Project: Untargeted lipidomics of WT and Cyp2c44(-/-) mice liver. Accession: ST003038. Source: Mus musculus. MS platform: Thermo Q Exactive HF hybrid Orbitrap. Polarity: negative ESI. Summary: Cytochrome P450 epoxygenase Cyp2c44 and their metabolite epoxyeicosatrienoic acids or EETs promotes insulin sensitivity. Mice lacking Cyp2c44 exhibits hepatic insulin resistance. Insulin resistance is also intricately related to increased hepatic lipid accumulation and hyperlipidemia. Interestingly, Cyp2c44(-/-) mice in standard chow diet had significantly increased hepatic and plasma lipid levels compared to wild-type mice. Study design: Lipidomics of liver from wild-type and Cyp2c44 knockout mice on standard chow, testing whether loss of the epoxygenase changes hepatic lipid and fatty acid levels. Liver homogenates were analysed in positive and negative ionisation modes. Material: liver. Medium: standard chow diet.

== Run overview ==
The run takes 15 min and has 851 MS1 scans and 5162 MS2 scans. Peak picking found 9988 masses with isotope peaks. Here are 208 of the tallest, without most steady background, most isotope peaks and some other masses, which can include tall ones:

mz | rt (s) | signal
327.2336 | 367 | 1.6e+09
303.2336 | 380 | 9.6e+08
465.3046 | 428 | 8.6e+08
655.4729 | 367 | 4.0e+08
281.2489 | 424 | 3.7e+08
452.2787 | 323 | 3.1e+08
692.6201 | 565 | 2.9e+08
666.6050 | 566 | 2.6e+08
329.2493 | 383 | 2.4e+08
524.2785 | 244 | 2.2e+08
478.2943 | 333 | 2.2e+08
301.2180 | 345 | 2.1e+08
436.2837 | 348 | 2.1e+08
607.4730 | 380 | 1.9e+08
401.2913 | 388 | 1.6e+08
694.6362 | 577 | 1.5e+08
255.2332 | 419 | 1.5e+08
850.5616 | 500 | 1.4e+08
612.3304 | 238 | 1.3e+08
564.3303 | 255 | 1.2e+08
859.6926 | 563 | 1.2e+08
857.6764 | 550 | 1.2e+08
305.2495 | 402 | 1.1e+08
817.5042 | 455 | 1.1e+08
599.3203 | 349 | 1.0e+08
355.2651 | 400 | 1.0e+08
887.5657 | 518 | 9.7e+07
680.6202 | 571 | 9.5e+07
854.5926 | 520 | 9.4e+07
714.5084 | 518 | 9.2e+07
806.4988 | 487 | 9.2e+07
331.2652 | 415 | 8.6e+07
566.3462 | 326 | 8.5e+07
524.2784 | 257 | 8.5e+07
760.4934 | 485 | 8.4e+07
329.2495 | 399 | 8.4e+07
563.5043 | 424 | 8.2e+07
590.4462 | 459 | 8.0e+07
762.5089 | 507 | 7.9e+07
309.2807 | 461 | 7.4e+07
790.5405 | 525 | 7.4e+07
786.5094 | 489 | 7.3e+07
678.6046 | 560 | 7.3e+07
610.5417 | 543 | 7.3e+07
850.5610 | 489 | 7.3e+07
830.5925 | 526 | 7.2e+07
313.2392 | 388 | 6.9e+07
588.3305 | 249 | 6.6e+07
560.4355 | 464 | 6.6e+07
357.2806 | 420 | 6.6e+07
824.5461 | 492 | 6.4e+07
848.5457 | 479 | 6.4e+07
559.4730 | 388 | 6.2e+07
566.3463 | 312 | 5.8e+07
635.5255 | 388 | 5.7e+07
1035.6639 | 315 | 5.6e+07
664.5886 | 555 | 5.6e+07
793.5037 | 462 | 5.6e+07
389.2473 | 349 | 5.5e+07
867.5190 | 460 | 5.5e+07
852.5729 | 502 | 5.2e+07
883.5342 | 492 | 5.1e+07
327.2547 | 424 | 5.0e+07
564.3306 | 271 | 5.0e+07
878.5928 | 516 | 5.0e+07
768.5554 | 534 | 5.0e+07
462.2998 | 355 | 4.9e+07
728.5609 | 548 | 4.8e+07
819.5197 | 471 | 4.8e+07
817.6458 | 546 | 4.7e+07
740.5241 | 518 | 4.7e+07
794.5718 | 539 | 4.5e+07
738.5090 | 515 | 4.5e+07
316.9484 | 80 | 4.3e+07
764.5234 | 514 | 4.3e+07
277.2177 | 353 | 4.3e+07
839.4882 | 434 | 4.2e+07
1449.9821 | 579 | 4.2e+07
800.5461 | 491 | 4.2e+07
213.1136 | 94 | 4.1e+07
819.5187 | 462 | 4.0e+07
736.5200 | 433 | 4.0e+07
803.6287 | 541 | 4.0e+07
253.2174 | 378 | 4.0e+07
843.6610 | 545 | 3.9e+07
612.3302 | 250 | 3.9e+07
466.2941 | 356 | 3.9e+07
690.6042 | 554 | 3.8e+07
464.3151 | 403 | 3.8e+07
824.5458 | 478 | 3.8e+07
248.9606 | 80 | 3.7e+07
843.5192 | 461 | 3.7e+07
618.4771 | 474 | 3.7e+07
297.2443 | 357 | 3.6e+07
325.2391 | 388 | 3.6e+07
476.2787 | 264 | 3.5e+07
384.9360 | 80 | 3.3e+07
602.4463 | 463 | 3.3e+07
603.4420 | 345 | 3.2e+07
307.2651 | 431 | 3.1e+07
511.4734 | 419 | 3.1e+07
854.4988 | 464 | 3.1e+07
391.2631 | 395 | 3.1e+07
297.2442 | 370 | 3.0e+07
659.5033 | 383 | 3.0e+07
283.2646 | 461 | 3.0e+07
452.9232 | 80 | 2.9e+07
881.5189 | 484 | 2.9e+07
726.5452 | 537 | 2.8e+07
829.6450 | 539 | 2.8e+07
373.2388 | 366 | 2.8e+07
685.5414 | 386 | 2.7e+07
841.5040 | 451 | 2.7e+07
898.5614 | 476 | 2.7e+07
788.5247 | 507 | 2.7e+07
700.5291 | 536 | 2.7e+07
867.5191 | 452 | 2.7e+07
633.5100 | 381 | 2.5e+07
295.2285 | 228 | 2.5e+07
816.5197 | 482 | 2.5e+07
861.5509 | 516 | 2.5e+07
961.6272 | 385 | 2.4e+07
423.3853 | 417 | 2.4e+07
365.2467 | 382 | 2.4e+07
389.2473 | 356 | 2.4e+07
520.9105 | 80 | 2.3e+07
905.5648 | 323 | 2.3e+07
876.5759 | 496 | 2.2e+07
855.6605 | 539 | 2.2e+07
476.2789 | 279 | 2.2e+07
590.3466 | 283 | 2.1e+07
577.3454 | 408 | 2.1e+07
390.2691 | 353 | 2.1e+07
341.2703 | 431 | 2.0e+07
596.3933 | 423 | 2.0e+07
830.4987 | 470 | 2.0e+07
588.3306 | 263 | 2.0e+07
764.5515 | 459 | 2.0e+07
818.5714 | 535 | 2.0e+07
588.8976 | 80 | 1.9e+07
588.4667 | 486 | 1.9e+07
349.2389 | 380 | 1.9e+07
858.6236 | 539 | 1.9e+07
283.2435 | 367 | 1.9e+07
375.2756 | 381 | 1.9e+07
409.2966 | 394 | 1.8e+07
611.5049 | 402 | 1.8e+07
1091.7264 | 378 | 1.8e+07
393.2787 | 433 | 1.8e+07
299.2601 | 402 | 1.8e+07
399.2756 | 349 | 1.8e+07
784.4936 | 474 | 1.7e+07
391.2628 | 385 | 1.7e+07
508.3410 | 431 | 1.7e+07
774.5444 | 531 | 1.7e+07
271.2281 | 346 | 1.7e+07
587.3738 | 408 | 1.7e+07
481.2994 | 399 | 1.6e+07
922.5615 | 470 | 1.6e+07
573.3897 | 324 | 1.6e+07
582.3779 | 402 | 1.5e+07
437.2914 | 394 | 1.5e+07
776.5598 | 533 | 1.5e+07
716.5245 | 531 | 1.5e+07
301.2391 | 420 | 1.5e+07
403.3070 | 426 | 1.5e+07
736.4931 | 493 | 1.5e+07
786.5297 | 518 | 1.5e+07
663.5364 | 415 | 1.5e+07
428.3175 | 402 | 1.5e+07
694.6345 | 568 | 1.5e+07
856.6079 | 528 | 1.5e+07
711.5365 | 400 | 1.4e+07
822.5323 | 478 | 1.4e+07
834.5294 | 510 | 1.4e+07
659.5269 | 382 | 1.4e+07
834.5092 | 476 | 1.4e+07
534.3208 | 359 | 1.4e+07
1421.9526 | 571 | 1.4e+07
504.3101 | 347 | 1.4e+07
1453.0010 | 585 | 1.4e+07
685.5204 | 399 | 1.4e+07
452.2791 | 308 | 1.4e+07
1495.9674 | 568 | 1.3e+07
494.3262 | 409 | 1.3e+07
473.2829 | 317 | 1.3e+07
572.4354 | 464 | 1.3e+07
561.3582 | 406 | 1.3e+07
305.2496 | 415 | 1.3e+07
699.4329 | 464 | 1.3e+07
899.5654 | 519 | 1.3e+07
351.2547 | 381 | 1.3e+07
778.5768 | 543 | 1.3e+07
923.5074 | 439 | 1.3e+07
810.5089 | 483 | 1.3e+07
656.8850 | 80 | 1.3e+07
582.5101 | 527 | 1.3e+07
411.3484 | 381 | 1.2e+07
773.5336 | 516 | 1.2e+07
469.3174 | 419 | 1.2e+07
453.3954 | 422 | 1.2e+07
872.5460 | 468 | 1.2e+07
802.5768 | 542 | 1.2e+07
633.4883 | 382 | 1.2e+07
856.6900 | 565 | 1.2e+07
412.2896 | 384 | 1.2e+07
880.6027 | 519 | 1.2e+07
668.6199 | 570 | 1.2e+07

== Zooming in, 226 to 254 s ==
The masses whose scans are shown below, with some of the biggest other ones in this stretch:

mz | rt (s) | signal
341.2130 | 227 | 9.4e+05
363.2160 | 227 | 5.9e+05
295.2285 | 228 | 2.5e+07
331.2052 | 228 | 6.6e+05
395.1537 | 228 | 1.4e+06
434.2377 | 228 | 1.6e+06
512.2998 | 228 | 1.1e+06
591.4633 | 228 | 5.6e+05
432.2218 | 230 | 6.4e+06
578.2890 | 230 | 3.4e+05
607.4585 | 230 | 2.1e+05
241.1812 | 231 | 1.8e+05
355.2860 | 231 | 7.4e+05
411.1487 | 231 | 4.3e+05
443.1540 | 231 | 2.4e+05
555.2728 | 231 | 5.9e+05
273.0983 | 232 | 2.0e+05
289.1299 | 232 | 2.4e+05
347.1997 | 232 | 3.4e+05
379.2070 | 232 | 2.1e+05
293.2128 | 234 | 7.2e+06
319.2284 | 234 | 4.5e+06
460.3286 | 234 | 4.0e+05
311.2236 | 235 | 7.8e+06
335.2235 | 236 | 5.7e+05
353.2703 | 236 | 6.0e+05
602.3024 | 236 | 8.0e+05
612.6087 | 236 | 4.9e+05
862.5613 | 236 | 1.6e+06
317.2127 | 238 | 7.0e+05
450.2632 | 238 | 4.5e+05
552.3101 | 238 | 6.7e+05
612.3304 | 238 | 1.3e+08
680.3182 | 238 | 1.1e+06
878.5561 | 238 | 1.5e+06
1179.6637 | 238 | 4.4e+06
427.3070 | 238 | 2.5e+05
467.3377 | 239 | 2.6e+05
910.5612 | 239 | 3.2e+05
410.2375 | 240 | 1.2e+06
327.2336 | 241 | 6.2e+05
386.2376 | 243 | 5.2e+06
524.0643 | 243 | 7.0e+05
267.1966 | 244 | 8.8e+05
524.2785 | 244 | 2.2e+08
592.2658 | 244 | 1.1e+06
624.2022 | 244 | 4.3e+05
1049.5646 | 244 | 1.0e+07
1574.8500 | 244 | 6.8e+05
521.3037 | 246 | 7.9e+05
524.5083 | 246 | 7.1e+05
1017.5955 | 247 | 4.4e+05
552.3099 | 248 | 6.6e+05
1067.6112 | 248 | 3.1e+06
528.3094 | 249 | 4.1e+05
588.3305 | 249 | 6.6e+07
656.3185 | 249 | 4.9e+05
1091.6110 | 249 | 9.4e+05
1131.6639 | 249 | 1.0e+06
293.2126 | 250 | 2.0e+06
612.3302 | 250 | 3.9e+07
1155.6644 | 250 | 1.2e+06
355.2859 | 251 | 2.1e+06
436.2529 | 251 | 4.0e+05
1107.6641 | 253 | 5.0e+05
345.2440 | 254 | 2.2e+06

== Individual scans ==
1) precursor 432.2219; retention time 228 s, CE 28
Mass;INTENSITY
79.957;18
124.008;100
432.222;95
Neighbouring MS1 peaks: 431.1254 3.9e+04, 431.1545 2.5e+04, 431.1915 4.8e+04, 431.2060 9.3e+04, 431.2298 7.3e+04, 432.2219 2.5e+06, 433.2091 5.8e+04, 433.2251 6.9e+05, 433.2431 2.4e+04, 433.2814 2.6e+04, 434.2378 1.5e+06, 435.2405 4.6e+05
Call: Formula only (level 4): C24H35NO4S, [M-H]-.
Peaks: 124.008 C2H6NO3S- | 432.222 C24H34NO4S- precursor

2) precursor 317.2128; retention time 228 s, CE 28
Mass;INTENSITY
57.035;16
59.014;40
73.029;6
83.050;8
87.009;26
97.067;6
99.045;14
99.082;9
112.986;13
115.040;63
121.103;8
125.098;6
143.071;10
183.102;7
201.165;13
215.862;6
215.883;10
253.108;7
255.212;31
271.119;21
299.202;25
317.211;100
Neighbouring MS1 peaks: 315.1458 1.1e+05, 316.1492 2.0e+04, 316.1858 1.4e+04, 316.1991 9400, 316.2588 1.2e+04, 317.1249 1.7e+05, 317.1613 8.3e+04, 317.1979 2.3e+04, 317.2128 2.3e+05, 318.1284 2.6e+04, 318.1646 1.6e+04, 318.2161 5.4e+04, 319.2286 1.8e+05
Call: Tentative: FA 20:5;O (C20H30O3, [M-H]-). Only the carbons, unsaturation and extra oxygens of the chain are known.
Peaks: 57.035 C3H5O- | 59.014 C2H3O2- | 83.050 C5H7O- | 115.040 C5H7O3- | 121.103 C9H13- loss of C11H16O3 | 201.165 C15H21- loss of C5H8O3 | 255.212 C19H27- loss of CH2O3 | 299.202 C20H27O2- loss of H2O | 317.211 C20H29O3- precursor

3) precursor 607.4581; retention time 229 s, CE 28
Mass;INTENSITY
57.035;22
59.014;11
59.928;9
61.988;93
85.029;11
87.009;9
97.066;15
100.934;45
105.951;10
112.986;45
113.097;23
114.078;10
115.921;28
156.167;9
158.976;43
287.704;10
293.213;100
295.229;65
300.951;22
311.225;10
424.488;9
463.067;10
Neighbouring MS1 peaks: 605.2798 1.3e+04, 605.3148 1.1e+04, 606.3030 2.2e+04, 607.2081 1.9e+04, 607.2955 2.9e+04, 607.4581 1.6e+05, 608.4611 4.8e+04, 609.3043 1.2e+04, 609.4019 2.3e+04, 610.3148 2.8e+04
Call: Fragments with one fitting formula: 113.097 C7H13O-, 97.066 C6H9O-, 87.009 C3H3O3-, 85.029 C4H5O2-, 59.014 C2H3O2-, 57.035 C3H5O-.

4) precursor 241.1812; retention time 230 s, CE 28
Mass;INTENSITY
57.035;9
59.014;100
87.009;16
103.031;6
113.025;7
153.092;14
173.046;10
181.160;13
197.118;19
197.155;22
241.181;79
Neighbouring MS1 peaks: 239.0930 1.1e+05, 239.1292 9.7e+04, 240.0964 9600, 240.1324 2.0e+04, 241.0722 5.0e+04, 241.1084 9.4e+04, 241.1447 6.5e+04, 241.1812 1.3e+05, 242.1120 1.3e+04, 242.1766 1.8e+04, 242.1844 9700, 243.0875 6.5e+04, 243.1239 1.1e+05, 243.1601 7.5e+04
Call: Ion formula C14H25O3-; adduct and structure open. Confidence 0.96.
Peaks: 57.035 C3H5O- loss of C11H20O2 | 59.014 C2H3O2- loss of C12H22O | 87.009 C3H3O3- loss of C11H22 | 113.025 C5H5O3- loss of C9H20 | 153.092 C9H13O2- loss of C5H12O | 181.160 C12H21O- loss of C2H4O2 | 197.118 C11H17O3- loss of C3H8 | 197.155 C12H21O2- loss of C2H4O | 241.181 C14H25O3- precursor

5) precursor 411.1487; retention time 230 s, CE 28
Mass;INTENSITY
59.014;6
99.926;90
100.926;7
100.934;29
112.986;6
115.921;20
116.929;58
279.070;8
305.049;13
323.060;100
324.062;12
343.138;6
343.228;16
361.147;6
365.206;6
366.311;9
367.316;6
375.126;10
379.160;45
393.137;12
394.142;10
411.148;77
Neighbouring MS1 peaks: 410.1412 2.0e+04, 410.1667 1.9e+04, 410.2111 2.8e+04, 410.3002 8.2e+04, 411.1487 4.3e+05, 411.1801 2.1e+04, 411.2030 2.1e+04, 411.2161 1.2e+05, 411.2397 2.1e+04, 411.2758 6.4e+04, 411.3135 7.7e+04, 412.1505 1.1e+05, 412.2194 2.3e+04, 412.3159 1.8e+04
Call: Mass differences fit H2O to 393.137, 2 H2O to 375.126. Fragments with one fitting formula: 59.014 C2H3O2-.

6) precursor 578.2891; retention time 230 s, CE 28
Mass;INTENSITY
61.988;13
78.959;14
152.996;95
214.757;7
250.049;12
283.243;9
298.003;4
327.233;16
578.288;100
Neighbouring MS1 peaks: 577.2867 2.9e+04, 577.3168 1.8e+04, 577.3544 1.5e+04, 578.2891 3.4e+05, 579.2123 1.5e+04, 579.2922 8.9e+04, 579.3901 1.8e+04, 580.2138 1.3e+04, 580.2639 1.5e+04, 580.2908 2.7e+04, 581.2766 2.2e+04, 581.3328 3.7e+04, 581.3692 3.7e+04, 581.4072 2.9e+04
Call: No annotation.

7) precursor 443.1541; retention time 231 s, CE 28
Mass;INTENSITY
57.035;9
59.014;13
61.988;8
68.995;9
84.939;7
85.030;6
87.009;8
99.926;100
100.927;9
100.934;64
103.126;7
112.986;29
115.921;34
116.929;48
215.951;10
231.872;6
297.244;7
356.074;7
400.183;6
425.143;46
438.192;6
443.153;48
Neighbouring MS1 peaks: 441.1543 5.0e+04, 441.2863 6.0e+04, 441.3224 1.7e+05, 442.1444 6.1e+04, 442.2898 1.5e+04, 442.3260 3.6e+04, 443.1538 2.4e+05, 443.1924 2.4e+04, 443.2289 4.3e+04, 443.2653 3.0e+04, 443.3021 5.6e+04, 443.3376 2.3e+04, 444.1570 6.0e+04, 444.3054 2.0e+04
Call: Ion formula probably C18H26F3O9-. This ion alone may not settle the call. Much of the strong signal is not assigned to this ion.

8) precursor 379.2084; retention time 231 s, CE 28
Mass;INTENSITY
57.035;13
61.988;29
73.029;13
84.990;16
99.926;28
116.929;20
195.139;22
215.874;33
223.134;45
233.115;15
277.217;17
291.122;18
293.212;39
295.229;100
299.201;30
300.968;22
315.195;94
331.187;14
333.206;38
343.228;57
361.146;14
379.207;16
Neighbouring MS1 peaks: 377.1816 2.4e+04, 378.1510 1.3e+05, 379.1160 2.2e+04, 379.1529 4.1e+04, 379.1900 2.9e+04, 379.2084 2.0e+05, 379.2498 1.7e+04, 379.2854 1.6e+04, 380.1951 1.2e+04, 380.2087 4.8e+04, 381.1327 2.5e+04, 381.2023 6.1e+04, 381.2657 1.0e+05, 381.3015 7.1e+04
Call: Fragments with one fitting formula: 57.035 C3H5O-.

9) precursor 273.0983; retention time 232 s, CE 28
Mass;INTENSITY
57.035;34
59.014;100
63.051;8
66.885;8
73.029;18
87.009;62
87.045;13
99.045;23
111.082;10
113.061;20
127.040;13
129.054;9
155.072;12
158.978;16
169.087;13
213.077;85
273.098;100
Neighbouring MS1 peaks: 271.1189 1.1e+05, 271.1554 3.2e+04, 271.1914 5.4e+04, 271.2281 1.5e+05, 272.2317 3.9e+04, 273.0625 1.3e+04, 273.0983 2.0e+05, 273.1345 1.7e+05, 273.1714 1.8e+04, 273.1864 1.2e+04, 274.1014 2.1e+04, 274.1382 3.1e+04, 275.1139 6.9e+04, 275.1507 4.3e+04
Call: Ion formula C12H17O7-; adduct and structure open. Confidence 0.99.
Peaks: 57.035 C3H5O- | 59.014 C2H3O2- | 73.029 C3H5O2- | 87.009 C3H3O3- loss of C9H14O4 | 87.045 C4H7O2- loss of C8H10O5 | 99.045 C5H7O2- loss of C7H10O5 | 111.082 C7H11O- loss of C5H6O6 | 113.061 C6H9O2- loss of C6H8O5 | 127.040 C6H7O3- loss of C6H10O4 | 155.072 C8H11O3- loss of C4H6O4 | 169.087 C9H13O3- loss of C3H4O4 | 213.077 C10H13O5- loss of C2H4O2 | 273.098 C12H17O7- precursor

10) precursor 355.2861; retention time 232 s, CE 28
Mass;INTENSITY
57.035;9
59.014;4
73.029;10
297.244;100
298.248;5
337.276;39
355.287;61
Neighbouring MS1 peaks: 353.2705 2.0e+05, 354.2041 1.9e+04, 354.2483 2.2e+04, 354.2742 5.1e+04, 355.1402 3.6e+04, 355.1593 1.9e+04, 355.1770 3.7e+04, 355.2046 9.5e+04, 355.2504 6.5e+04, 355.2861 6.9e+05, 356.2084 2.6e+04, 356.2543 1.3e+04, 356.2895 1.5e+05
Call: Ion formula C21H39O4-; adduct and structure open. Confidence 1.00.
Peaks: 57.035 C3H5O- | 59.014 C2H3O2- | 73.029 C3H5O2- | 297.244 C18H33O3- loss of C3H6O | 337.276 C21H37O3- loss of H2O | 355.287 C21H39O4- precursor

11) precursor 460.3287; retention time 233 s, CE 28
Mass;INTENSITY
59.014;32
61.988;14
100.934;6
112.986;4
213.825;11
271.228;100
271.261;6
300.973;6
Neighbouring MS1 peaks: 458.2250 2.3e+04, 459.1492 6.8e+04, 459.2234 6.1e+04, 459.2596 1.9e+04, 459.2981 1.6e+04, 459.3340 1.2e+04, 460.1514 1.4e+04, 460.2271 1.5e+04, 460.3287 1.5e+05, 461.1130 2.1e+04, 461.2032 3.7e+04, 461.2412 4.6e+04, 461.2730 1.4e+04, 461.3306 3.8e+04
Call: Formula candidates: C24H46NO7-, score 0.79. Under C24H46NO7-: fragment formulas: 271.228 C16H31O3-, 59.014 C2H3O2-.

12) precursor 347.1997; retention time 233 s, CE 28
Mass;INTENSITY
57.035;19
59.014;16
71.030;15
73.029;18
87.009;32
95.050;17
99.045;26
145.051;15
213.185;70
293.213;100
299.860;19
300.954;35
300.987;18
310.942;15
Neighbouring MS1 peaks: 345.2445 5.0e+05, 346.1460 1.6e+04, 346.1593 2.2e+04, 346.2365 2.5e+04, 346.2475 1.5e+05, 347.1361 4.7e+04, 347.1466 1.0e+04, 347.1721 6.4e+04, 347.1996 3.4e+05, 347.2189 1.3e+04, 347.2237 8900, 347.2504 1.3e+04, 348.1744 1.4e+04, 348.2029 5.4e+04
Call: Ion C18H32ClO4-, likely [M+Cl]- of C18H32O4; structure open. This ion alone may not settle the call. Confidence 0.85.
Peaks: 57.035 C3H5O- | 59.014 C2H3O2- | 73.029 C3H5O2- | 87.009 C3H3O3- | 95.050 C6H7O- | 99.045 C5H7O2- | 145.051 C6H9O4- | 293.213 C18H29O3-

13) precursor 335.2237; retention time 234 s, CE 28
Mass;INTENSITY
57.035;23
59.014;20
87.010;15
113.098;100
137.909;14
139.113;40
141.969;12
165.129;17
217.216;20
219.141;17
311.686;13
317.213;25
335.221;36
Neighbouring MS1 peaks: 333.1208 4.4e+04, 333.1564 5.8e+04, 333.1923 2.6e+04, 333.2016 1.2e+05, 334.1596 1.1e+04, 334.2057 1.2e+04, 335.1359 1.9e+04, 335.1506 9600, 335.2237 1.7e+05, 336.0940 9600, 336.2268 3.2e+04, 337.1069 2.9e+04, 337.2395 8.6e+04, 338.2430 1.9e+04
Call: Ion C20H31O4-, likely [M-H]- of C20H32O4; structure open. Confidence 0.97.
Peaks: 57.035 C3H5O- | 59.014 C2H3O2- | 87.010 C3H3O3- | 113.098 C7H13O- | 139.113 C9H15O- loss of C11H16O3 | 165.129 C11H17O- loss of C9H14O3 | 317.213 C20H29O3- loss of H2O | 335.221 C20H31O4- precursor

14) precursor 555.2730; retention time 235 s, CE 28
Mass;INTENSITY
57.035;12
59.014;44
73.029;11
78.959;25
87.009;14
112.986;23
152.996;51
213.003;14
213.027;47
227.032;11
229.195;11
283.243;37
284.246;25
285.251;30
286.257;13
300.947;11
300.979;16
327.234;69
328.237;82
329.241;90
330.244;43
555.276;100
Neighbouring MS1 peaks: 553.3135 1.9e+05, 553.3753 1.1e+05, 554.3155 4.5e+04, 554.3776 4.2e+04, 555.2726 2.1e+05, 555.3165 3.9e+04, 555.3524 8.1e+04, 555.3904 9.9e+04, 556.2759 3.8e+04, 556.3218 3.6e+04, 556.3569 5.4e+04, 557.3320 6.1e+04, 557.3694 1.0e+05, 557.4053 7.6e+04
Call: Ion C28H44O9P-, likely [M-H]- of C28H45O9P; structure open. Confidence 0.92.
Peaks: 57.035 C3H5O- | 59.014 C2H3O2- | 73.029 C3H5O2- | 78.959 O3P- | 87.009 C3H3O3- | 152.996 C3H6O5P- | 227.032 C6H12O7P- | 283.243 C21H31- | 327.234 C22H31O2- | 555.276 C28H44O9P- precursor

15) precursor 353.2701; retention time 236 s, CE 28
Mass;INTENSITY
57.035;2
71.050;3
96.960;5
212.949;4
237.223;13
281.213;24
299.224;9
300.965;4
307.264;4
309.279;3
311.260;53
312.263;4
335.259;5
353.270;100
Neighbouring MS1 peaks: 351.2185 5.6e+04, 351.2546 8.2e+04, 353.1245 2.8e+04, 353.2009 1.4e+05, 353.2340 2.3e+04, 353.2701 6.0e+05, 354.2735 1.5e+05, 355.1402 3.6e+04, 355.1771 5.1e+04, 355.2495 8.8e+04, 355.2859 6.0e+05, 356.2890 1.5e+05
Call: Ion formula C21H37O4-; adduct and structure open. Confidence 1.00.
Peaks: 57.035 C3H5O- | 71.050 C4H7O- | 237.223 C16H29O- loss of C5H8O3 | 281.213 C17H29O3- loss of C4H8O | 299.224 C17H31O4- loss of C4H6 | 307.264 C20H35O2- loss of CH2O2 | 309.279 C20H37O2- loss of CO2 | 311.260 C19H35O3- loss of C2H2O | 335.259 C21H35O3- loss of H2O | 353.270 C21H37O4- precursor

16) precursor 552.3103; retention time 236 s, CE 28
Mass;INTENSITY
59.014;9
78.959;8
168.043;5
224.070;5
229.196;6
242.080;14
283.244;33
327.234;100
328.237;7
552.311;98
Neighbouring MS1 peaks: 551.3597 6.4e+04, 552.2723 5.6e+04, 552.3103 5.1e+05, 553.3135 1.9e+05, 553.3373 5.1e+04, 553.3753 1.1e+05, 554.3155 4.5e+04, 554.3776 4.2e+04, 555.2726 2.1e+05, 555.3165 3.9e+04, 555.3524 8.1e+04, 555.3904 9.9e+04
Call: Ion formula C29H47NO7P-; adduct and structure open. Confidence 0.97. Likely class: Glycerophospholipids.
Peaks: 59.014 C2H3O2- | 78.959 O3P- | 168.043 C4H11NO4P- | 224.070 C7H15NO5P- | 229.196 C17H25- | 242.080 C7H17NO6P- | 283.244 C21H31- | 327.234 C22H31O2- | 552.311 C29H47NO7P- precursor

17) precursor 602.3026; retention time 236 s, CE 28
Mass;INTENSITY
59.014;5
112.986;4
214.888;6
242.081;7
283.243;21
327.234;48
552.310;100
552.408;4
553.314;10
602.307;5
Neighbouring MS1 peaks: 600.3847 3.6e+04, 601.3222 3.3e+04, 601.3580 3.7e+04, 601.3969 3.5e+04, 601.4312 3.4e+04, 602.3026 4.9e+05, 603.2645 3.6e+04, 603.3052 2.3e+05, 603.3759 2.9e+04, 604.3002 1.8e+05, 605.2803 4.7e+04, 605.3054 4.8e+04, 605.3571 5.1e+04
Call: A weak lead: LPC 22:6, C30H50NO7P, [M+Cl]-. Confidence 0.55.
Peaks: 59.014 C2H3O2- | 283.243 C21H31- | 327.234 C22H31O2- | 602.307 C30H50ClNO7P- precursor

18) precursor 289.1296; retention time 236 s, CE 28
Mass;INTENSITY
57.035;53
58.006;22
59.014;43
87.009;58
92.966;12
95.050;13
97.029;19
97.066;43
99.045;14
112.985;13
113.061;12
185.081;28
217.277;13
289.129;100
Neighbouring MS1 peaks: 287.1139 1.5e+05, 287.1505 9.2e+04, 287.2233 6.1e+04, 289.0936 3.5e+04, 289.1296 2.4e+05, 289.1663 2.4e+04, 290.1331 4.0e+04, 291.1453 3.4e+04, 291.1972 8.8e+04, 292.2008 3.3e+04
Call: Ion formula probably C13H21O7-. Confidence 0.73.
Peaks: 57.035 C3H5O- | 59.014 C2H3O2- | 87.009 C3H3O3- | 95.050 C6H7O- loss of C7H14O6 | 97.029 C5H5O2- loss of C8H16O5 | 97.066 C6H9O- loss of C7H12O6 | 99.045 C5H7O2- loss of C8H14O5 | 113.061 C6H9O2- loss of C7H12O5 | 289.129 C13H21O7- precursor

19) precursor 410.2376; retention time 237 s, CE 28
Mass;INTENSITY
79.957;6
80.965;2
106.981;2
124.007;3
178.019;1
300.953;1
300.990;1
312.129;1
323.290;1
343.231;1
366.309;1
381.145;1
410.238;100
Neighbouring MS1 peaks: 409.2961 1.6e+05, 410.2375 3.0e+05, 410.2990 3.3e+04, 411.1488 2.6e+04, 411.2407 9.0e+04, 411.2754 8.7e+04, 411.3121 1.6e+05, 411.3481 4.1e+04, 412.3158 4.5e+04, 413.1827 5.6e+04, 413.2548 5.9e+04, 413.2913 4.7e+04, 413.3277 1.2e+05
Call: A weak lead: FA 20:4 amide of taurine, C22H37NO4S, [M-H]-. Confidence 0.63.
Peaks: 80.965 HO3S- | 106.981 C2H3O3S- | 124.007 C2H6NO3S- | 178.019 C5H8NO4S- | 312.129 C15H22NO4S- loss of C7H14 | 343.231 C19H35O3S- loss of C3HNO | 410.238 C22H36NO4S- precursor

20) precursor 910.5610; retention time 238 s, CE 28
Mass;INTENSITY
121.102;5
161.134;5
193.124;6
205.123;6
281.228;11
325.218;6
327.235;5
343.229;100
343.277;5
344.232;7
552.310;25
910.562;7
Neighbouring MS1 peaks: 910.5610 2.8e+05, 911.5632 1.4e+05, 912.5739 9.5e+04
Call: A weak lead: PE 46:11, C51H80NO8P, [M+HCOO]-. Confidence 0.59.
Peaks: 121.102 C9H13- | 161.134 C12H17- | 193.124 C12H17O2- | 205.123 C13H17O2- | 281.228 C21H29- | 325.218 C22H29O2- | 343.229 C22H31O3- | 552.310 C29H47NO7P- | 910.562 C52H81NO10P- precursor

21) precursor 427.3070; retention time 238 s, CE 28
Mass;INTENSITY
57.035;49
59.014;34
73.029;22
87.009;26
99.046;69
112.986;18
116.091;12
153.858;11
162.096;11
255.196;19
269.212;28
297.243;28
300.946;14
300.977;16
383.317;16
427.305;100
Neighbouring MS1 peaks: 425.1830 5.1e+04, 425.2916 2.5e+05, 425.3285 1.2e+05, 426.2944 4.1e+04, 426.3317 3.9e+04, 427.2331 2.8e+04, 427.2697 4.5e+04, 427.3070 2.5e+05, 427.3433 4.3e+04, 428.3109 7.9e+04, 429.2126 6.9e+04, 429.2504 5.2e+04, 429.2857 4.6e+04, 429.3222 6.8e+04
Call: Ion formula probably C24H43O6-. Confidence 0.69.
Peaks: 57.035 C3H5O- | 59.014 C2H3O2- | 73.029 C3H5O2- | 87.009 C3H3O3- | 99.046 C5H7O2- | 255.196 C15H27O3- loss of C9H16O3 | 269.212 C16H29O3- loss of C8H14O3 | 297.243 C18H33O3- loss of C6H10O3 | 383.317 C23H43O4- loss of CO2 | 427.305 C24H43O6- precursor

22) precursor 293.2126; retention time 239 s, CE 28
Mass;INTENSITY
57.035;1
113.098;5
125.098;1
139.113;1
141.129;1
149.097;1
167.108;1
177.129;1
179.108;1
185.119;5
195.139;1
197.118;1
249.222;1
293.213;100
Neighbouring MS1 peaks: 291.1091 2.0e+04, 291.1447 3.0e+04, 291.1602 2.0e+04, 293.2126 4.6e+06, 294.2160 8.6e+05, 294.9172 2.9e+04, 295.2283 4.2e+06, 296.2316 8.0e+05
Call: Ion formula C18H29O3-; adduct and structure open. Confidence 1.00.
Peaks: 57.035 C3H5O- | 113.098 C7H13O- loss of C11H16O2 | 125.098 C8H13O- loss of C10H16O2 | 139.113 C9H15O- loss of C9H14O2 | 141.129 C9H17O- loss of C9H12O2 | 149.097 C10H13O- loss of C8H16O2 | 167.108 C10H15O2- loss of C8H14O | 177.129 C12H17O- loss of C6H12O2 | 179.108 C11H15O2- loss of C7H14O | 185.119 C10H17O3- loss of C8H12 | 195.139 C12H19O2- loss of C6H10O | 197.118 C11H17O3- loss of C7H12 | 249.222 C17H29O- loss of CO2 | 293.213 C18H29O3- precursor

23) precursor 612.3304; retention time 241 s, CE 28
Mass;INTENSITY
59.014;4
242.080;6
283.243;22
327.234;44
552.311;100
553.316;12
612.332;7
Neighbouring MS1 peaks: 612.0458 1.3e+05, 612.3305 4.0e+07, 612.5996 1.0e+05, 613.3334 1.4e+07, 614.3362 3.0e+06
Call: Comes out with scan 17, and together they fit one molecule, C30H50NO7P, as [M+Cl]- there and [M+HCOO]- here. Fragments are those of a lysophosphatidylcholine. Mass fits LPC 22:6, C30H50NO7P, as [M+HCOO]-. Double-bond position and branching are not determined.
Peaks: 59.014 C2H3O2- | 242.080 C7H17NO6P- | 283.243 C21H31- | 327.234 C22H31O2- | 552.311 C29H47NO7P- loss of C2H4O2 | 612.332 C31H51NO9P- precursor

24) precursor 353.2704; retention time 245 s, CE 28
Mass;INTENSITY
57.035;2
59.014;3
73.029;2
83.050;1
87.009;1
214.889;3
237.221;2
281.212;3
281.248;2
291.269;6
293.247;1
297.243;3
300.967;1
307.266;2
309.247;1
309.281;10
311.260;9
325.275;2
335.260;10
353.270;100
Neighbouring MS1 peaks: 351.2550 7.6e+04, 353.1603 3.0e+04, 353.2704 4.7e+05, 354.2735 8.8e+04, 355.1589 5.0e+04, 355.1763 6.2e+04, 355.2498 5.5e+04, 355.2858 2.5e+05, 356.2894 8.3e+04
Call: Ion formula C21H37O4-; adduct and structure open. Confidence 1.00.
Peaks: 57.035 C3H5O- | 59.014 C2H3O2- | 73.029 C3H5O2- | 83.050 C5H7O- | 87.009 C3H3O3- | 281.212 C17H29O3- loss of C4H8O | 281.248 C18H33O2- loss of C3H4O2 | 291.269 C20H35O- loss of CH2O3 | 297.243 C18H33O3- loss of C3H4O | 309.281 C20H37O2- loss of CO2 | 311.260 C19H35O3- loss of C2H2O | 325.275 C20H37O3- loss of CO | 335.260 C21H35O3- loss of H2O | 353.270 C21H37O4- precursor

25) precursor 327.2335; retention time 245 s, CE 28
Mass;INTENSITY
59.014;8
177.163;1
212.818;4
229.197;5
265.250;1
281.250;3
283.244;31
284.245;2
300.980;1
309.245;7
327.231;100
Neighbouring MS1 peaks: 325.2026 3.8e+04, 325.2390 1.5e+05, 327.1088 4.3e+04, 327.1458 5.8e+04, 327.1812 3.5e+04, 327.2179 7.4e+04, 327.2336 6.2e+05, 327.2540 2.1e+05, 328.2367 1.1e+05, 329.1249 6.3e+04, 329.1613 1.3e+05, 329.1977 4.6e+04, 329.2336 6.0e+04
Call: Mass differences fit CO2 to 283.244. Formula candidates: C22H31O2-, score 0.79. If right, neutral C22H32O2, [M-H]-. Under C22H31O2-: fragments: 283.244 C21H31-, 229.197 C17H25-, 59.014 C2H3O2-.

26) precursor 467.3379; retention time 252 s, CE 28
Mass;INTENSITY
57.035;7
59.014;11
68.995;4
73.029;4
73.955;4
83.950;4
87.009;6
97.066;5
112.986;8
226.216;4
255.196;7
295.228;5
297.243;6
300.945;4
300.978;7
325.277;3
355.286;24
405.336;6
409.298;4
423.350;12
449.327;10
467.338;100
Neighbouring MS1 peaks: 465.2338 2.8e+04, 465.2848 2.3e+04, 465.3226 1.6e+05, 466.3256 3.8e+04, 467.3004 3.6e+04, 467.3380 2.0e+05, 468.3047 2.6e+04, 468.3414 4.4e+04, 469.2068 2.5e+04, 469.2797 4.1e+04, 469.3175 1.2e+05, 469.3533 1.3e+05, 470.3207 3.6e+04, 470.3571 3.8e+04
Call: Ion C27H47O6-, likely [M-H]- of C27H48O6; structure open. Confidence 0.73.
Peaks: 57.035 C3H5O- | 59.014 C2H3O2- | 73.029 C3H5O2- | 87.009 C3H3O3- | 97.066 C6H9O- | 255.196 C15H27O3- | 295.228 C18H31O3- loss of C9H16O3 | 297.243 C18H33O3- loss of C9H14O3 | 355.286 C21H39O4- loss of C6H8O2 | 405.336 C26H45O3- loss of CH2O3 | 409.298 C24H41O5- loss of C3H6O | 423.350 C26H47O4- loss of CO2 | 449.327 C27H45O5- loss of H2O | 467.338 C27H47O6- precursor

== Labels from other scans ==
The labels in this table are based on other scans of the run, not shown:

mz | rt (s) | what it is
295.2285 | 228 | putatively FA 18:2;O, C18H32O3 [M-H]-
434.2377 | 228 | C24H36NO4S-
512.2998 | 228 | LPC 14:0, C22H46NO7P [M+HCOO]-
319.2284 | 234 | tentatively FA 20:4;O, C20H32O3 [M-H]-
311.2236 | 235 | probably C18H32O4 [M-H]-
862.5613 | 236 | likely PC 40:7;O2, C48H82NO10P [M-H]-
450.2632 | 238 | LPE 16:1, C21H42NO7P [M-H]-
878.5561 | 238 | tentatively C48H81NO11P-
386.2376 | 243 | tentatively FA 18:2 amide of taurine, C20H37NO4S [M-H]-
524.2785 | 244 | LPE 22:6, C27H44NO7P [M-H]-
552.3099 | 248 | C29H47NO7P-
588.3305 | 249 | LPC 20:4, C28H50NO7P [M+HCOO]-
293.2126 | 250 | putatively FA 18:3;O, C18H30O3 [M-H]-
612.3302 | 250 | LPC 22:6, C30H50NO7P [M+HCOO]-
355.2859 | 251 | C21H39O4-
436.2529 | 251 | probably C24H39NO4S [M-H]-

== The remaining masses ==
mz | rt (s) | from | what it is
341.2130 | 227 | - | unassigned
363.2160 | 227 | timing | probably [M-H+HCOONa]- of the molecule that gives 295.2285 (putatively FA 18:2;O)
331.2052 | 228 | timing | probably [M+Cl]- of the molecule that gives 295.2285 (putatively FA 18:2;O)
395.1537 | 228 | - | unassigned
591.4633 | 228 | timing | probably [2M-H]- of the molecule that gives 295.2285 (putatively FA 18:2;O)
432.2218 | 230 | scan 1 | probably C24H35NO4S [M-H]-
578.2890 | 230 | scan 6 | unassigned
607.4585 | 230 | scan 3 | unassigned
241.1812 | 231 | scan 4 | C14H25O3-
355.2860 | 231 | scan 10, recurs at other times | C21H39O4- (perhaps background, or a peak's tail)
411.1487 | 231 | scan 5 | unassigned
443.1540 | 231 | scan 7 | tentatively C18H26F3O9- (the spectrum may be mixed)
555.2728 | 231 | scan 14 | probably C28H45O9P [M-H]-
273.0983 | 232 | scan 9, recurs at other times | C12H17O7- (perhaps background, or a peak's tail)
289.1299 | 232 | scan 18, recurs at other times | tentatively C13H21O7- (perhaps background, or a peak's tail)
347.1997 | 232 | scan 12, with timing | probably [M+Cl]- of the molecule that gives 311.2236 (C18H32O4)
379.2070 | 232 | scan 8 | unassigned
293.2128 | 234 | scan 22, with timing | probably [M-H-H2O]- of the molecule that gives 311.2236 (C18H32O4)
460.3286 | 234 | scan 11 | unassigned
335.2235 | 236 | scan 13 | probably C20H32O4 [M-H]-
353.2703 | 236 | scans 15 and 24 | C21H37O4-
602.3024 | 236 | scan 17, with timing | probably [M+Cl]- of the molecule that gives 612.3304 (LPC 22:6)
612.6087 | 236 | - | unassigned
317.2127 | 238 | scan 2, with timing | tentatively FA 20:5;O or an isomer, C20H30O3 [M-H]-, though it may just be an in-source fragment of the molecule that gives 335.2235 (C20H32O4)
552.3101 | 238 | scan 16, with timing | C29H47NO7P-, probably an in-source fragment of the molecule that gives 612.3304 (LPC 22:6)
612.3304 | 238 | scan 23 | LPC 22:6, C30H50NO7P [M+HCOO]-
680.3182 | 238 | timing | probably [M+HCOO+HCOONa]- of the molecule that gives 612.3304 (LPC 22:6)
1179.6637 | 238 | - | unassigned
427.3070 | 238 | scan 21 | tentatively C24H43O6-
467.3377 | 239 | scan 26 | probably C27H48O6 [M-H]-
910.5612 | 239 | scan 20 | tentatively PE 46:11, C51H80NO8P [M+HCOO]-
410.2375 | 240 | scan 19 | tentatively FA 20:4 amide of taurine, C22H37NO4S [M-H]-
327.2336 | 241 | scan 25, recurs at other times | unassigned (perhaps background, or a peak's tail)
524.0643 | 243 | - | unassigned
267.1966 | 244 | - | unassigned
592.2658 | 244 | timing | probably [M-H+HCOONa]- of the molecule that gives 524.2785 (LPE 22:6)
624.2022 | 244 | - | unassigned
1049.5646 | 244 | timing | probably [2M-H]- of the molecule that gives 524.2785 (LPE 22:6)
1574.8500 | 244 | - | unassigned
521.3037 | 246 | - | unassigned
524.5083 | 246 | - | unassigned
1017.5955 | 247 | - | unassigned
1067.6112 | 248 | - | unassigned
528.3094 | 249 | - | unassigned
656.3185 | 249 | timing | probably [M+HCOO+HCOONa]- of the molecule that gives 588.3305 (LPC 20:4)
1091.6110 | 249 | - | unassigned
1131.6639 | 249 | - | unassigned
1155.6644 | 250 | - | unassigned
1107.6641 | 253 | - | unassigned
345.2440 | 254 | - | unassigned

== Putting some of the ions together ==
- At 228 s, 4 masses probably come from one molecule, putatively FA 18:2;O (C18H32O3): 295.2285 [M-H]-, 331.2052 [M+Cl]-, 363.2160 [M-H+HCOONa]- and 591.4633 [2M-H]-.
- At 235 s, 3 masses probably come from one molecule, C18H32O4: 311.2236 [M-H]-, 347.1997 [M+Cl]- and 293.2128 [M-H-H2O]-.
- At 238 s, 4 masses probably come from one molecule, LPC 22:6 (C30H50NO7P): 612.3304 [M+HCOO]-, 602.3024 [M+Cl]-, 680.3182 [M+HCOO+HCOONa]- and 552.3101 fragment.
- At 244 s, 3 masses probably come from one molecule, LPE 22:6 (C27H44NO7P): 524.2785 [M-H]-, 592.2658 [M-H+HCOONa]- and 1049.5646 [2M-H]-.
- At 249 s, 2 masses probably come from one molecule, LPC 20:4 (C28H50NO7P): 588.3305 [M+HCOO]- and 656.3185 [M+HCOO+HCOONa]-.